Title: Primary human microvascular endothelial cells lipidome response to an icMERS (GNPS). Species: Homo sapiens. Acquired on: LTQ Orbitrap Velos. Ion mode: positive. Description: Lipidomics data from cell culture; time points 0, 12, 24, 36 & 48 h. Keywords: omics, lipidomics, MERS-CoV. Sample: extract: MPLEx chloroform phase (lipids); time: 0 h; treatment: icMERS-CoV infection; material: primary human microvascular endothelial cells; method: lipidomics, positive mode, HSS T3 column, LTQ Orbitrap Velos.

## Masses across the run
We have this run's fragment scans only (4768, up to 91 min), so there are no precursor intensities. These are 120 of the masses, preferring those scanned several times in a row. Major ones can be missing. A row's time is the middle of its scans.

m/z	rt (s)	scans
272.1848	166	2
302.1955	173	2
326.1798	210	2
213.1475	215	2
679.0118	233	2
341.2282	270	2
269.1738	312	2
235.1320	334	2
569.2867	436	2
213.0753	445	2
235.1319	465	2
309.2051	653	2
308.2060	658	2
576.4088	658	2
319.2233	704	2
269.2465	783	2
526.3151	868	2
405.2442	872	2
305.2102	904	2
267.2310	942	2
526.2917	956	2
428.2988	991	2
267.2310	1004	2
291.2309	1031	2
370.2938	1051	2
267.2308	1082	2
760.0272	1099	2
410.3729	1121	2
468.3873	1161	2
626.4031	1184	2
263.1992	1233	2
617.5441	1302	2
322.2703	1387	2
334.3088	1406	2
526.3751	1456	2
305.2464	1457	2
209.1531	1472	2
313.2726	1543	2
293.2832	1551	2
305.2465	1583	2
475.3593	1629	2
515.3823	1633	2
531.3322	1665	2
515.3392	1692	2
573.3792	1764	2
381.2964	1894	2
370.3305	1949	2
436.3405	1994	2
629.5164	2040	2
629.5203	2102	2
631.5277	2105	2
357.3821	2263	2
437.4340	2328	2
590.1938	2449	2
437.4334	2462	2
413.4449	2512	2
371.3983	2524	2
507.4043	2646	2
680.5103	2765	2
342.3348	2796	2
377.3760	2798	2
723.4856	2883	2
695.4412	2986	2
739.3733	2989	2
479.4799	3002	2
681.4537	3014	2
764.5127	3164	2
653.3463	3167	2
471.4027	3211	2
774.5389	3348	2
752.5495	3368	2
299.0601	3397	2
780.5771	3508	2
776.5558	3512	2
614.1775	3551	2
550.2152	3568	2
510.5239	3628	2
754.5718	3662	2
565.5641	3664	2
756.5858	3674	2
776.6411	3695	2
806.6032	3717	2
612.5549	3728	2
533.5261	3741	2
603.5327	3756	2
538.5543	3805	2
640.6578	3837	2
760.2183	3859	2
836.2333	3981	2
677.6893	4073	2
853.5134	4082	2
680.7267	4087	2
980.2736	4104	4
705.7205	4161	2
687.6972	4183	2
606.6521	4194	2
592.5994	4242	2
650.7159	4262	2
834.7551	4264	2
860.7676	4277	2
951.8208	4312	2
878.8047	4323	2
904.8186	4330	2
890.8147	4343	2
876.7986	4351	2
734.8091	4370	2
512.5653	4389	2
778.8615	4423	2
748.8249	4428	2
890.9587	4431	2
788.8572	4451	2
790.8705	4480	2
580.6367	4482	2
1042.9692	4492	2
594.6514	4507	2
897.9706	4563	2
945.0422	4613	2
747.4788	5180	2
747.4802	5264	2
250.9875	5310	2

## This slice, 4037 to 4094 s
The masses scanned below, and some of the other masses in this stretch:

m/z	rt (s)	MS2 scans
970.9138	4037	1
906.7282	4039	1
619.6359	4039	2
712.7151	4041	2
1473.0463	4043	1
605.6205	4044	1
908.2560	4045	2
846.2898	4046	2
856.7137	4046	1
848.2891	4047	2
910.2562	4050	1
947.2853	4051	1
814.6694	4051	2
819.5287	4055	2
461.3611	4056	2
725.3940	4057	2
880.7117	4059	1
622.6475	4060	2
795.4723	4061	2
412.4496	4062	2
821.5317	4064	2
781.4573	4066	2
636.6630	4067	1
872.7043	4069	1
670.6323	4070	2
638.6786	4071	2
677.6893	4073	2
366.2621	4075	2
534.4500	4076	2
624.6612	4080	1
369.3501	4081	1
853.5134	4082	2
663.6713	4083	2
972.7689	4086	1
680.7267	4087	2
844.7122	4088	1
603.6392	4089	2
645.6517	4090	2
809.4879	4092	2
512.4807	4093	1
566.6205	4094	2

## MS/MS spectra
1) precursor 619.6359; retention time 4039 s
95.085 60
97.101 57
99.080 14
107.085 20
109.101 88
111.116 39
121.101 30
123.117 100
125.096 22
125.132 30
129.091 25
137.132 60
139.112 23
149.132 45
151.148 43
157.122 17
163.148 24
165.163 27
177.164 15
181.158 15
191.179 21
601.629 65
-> C42H83O2+; most likely C42H82O2 as [M+H]+. No structure assigned.
Peak formulas, by exact mass:
  m/z 95.085 C7H11+
  m/z 97.101 C7H13+
  m/z 99.080 C6H11O+
  m/z 107.085 C8H11+
  m/z 109.101 C8H13+
  m/z 111.116 C8H15+
  m/z 121.101 C9H13+
  m/z 123.117 C9H15+
  m/z 125.096 C8H13O+
  m/z 125.132 C9H17+
  m/z 129.091 C7H13O2+
  m/z 137.132 C10H17+
  m/z 139.112 C9H15O+
  m/z 149.132 C11H17+
  m/z 151.148 C11H19+
  m/z 157.122 C9H17O2+
  m/z 163.148 C12H19+
  m/z 165.163 C12H21+
  m/z 177.164 C13H21+
  m/z 181.158 C12H21O+
  m/z 191.179 C14H23+

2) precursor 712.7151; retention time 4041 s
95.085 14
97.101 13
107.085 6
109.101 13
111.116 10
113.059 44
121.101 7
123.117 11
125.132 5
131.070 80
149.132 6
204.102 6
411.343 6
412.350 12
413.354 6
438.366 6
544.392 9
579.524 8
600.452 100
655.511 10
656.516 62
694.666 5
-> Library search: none. Formula: undetermined. Small ions: 149.132 C11H17+, 131.070 C6H11O3+, 123.117 C9H15+, 121.101 C9H13+, 113.059 C6H9O2+, 111.116 C8H15+, 109.101 C8H13+, 107.085 C8H11+, 97.101 C7H13+, 95.085 C7H11+.

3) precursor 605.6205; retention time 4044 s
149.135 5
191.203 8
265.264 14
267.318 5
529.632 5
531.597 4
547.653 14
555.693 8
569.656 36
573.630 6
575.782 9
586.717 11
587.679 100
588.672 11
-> Likely inorganic or metal-containing ion.

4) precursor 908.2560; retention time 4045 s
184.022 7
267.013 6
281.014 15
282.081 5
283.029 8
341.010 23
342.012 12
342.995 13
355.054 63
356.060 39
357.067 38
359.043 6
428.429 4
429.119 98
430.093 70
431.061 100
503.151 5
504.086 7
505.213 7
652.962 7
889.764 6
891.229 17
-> Likely siloxane background ion. This scan alone may not settle the call.

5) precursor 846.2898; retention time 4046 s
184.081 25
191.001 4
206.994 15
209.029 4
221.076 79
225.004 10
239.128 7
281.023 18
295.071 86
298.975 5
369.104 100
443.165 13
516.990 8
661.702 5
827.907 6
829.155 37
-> Likely siloxane background ion. This scan alone may not settle the call.

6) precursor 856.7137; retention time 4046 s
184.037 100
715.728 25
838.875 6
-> Tentative composition C50H99NO7P+. This scan alone may not settle the call.

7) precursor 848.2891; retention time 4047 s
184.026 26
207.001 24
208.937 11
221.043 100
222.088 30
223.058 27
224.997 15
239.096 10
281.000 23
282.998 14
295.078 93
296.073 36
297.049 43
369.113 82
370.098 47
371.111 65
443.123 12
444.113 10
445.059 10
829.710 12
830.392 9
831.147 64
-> Likely siloxane background ion. This scan alone may not settle the call.

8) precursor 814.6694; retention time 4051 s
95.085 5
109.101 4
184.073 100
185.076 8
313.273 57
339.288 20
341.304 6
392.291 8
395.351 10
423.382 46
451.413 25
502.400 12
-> C47H93NO7P+; most likely C47H92NO7P as [M+H]+. No structure assigned.
Peak formulas, by exact mass:
  m/z 95.085 C7H11+
  m/z 109.101 C8H13+
  m/z 184.073 C5H15NO4P+
  m/z 313.273 C19H37O3+
  m/z 339.288 C21H39O3+
  m/z 341.304 C21H41O3+
  m/z 392.291 C20H43NO4P+
  m/z 395.351 C25H47O3+
  m/z 423.382 C27H51O3+
  m/z 451.413 C29H55O3+
  m/z 502.400 C28H57NO4P+

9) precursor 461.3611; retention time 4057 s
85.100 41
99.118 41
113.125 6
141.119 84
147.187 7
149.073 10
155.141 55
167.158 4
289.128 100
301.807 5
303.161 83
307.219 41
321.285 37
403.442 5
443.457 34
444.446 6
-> Composition C29H49O4+; not identified further. This scan alone may not settle the call. Much of the strong signal is not assigned to this ion.

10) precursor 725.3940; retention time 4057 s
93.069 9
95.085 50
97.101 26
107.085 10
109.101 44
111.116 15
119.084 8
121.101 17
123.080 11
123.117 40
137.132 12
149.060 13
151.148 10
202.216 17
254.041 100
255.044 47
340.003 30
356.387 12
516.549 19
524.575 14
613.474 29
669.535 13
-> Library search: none. Formula: undetermined. Small ions: 151.148 C11H19+, 137.132 C10H17+, 123.117 C9H15+, 123.080 C8H11O+, 121.101 C9H13+, 111.116 C8H15+, 109.101 C8H13+, 107.085 C8H11+, 97.101 C7H13+, 95.085 C7H11+, 93.069 C7H9+.

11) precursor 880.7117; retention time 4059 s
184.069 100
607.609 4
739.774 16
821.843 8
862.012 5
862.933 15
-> Tentative composition C52H99NO7P+.

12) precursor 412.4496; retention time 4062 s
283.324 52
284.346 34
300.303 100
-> Composition C27H58NO+; not identified further. This scan alone may not settle the call.

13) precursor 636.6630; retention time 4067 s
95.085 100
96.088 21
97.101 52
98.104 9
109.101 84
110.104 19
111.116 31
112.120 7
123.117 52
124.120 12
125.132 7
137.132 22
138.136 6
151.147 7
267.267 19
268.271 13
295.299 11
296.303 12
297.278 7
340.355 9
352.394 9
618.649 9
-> Composition C42H86NO2+; not identified further.
Peak formulas, by exact mass:
  m/z 95.085 C7H11+
  m/z 97.101 C7H13+
  m/z 109.101 C8H13+
  m/z 111.116 C8H15+
  m/z 123.117 C9H15+
  m/z 125.132 C9H17+
  m/z 137.132 C10H17+
  m/z 151.147 C11H19+
  m/z 267.267 C18H35O+
  m/z 295.299 C20H39O+
  m/z 297.278 C19H37O2+
  m/z 340.355 C22H46NO+
  m/z 352.394 C24H50N+

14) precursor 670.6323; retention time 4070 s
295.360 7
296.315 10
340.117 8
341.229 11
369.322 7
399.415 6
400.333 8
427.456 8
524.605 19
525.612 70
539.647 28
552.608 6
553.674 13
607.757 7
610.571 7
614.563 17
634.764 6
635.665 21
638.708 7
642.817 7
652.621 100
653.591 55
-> Likely the lipid Cer 41:0;O4 (C41H83NO5, [M+H]+).

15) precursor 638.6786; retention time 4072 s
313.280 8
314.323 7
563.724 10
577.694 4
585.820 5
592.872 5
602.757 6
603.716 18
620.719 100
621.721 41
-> Composition C42H88NO2+; not identified further. This scan alone may not settle the call. Much of the strong signal is not assigned to this ion.

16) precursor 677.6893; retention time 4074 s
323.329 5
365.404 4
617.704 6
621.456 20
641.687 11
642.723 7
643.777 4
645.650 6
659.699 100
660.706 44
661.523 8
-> Likely inorganic or metal-containing ion.

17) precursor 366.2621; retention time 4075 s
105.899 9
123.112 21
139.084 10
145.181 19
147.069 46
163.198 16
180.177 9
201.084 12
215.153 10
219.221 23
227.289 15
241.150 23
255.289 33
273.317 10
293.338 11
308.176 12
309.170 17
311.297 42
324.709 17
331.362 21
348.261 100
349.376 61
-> Tentative composition C21H36NO4+. This scan alone may not settle the call.

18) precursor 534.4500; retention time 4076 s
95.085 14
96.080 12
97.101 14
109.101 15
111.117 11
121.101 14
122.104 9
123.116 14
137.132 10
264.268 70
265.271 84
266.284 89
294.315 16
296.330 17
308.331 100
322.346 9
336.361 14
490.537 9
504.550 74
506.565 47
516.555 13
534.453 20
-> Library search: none. Formula: undetermined. Small ions: 137.132 C10H17+, 123.116 C9H15+, 121.101 C9H13+, 111.117 C8H15+, 109.101 C8H13+, 97.101 C7H13+, 96.080 C6H10N+, 95.085 C7H11+.

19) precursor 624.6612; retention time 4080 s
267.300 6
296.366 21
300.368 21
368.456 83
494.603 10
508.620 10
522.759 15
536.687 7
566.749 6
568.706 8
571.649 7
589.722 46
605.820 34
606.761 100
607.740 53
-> Likely inorganic or metal-containing ion.

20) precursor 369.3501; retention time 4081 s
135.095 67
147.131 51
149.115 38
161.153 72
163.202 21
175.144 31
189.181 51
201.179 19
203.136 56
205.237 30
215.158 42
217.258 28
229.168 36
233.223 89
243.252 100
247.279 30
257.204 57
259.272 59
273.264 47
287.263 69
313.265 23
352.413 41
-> Composition C27H45+; not identified further. This scan alone may not settle the call. Much of the strong signal is not assigned to this ion.

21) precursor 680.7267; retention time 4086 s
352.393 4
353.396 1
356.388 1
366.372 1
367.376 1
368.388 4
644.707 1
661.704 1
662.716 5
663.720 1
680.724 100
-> Likely inorganic or metal-containing ion. This scan alone may not settle the call.

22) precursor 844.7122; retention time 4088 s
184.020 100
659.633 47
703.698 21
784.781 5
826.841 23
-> Tentative composition C49H99NO7P+. Much of the strong signal is not assigned to this ion.

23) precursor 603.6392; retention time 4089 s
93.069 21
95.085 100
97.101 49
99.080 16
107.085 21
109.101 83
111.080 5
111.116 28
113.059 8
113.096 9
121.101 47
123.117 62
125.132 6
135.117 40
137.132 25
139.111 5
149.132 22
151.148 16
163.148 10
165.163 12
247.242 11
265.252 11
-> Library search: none. Tentative formulas, best first: C42H83O+ 0.50. If right, neutral C42H82O, [M+H]+. If C42H83O+: fragments: 265.252 C18H33O+, 247.242 C18H31+, 165.163 C12H21+, 163.148 C12H19+, 151.148 C11H19+, 149.132 C11H17+, 139.111 C9H15O+, 137.132 C10H17+, 135.117 C10H15+, 125.132 C9H17+, 123.117 C9H15+, 121.101 C9H13+, 113.096 C7H13O+, 111.116 C8H15+, 111.080 C7H11O+, 109.101 C8H13+, 107.085 C8H11+, 99.080 C6H11O+, 97.101 C7H13+, 95.085 C7H11+, 93.069 C7H9+.

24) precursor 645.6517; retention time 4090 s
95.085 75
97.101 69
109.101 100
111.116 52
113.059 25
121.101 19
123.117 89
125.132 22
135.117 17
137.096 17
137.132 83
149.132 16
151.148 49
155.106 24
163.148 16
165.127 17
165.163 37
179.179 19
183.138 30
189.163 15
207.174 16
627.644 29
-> Tentative composition C44H85O2+.
Peak formulas, by exact mass:
  m/z 95.085 C7H11+
  m/z 97.101 C7H13+
  m/z 109.101 C8H13+
  m/z 111.116 C8H15+
  m/z 113.059 C6H9O2+
  m/z 121.101 C9H13+
  m/z 123.117 C9H15+
  m/z 125.132 C9H17+
  m/z 135.117 C10H15+
  m/z 137.096 C9H13O+
  m/z 137.132 C10H17+
  m/z 149.132 C11H17+
  m/z 151.148 C11H19+
  m/z 155.106 C9H15O2+
  m/z 163.148 C12H19+
  m/z 165.127 C11H17O+
  m/z 165.163 C12H21+
  m/z 179.179 C13H23+
  m/z 183.138 C11H19O2+
  m/z 189.163 C14H21+
  m/z 207.174 C14H23O+
  m/z 627.644 C44H83O+ (loss of H2O)

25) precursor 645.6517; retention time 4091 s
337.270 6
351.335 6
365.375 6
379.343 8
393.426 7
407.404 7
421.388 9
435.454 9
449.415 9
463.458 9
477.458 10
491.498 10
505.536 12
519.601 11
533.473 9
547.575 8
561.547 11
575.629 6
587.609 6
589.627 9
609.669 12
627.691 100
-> Tentative composition C44H85O2+. This scan alone may not settle the call. Much of the strong signal is not assigned to this ion.

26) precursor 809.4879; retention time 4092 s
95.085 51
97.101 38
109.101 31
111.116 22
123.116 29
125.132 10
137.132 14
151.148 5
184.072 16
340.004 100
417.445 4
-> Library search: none. Formula: undetermined. Small ions: 151.148 C11H19+, 137.132 C10H17+, 125.132 C9H17+, 123.116 C9H15+, 111.116 C8H15+, 109.101 C8H13+, 97.101 C7H13+, 95.085 C7H11+.

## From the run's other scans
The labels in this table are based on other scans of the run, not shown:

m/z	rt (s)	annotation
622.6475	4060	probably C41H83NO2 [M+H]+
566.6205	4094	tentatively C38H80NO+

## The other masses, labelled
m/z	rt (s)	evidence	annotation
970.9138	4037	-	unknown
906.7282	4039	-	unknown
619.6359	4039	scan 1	probably C42H82O2 [M+H]+
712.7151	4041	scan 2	unknown
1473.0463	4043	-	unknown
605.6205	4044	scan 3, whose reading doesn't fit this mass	unknown
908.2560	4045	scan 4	probably a siloxane background ion
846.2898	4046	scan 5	probably a siloxane background ion
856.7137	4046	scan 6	tentatively C50H99NO7P+
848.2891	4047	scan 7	probably a siloxane background ion
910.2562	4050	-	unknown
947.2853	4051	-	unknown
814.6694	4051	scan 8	probably C47H92NO7P [M+H]+
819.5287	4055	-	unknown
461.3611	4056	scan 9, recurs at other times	probably C29H49O4+ (the spectrum may be mixed) (perhaps background, or a peak's tail)
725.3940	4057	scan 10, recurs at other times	unknown (perhaps background, or a peak's tail)
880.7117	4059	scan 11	tentatively C52H99NO7P+
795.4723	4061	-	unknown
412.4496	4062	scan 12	probably C27H58NO+
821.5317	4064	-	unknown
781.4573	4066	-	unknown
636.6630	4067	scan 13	C42H86NO2+
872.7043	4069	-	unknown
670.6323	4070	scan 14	likely Cer 41:0;O4, C41H83NO5 [M+H]+
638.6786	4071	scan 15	probably C42H88NO2+ (the spectrum may be mixed)
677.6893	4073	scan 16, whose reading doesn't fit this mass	unknown
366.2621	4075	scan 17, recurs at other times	tentatively C21H36NO4+ (perhaps background, or a peak's tail)
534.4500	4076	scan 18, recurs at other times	unknown (perhaps background, or a peak's tail)
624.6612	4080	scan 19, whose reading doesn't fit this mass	unknown
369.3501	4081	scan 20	probably C27H45+ (the spectrum may be mixed)
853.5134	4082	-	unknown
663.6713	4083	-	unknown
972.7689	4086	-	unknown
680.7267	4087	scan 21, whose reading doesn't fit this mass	unknown
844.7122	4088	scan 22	tentatively C49H99NO7P+ (the spectrum may be mixed)
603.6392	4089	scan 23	unknown
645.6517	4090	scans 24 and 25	tentatively C44H85O2+
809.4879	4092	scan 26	unknown
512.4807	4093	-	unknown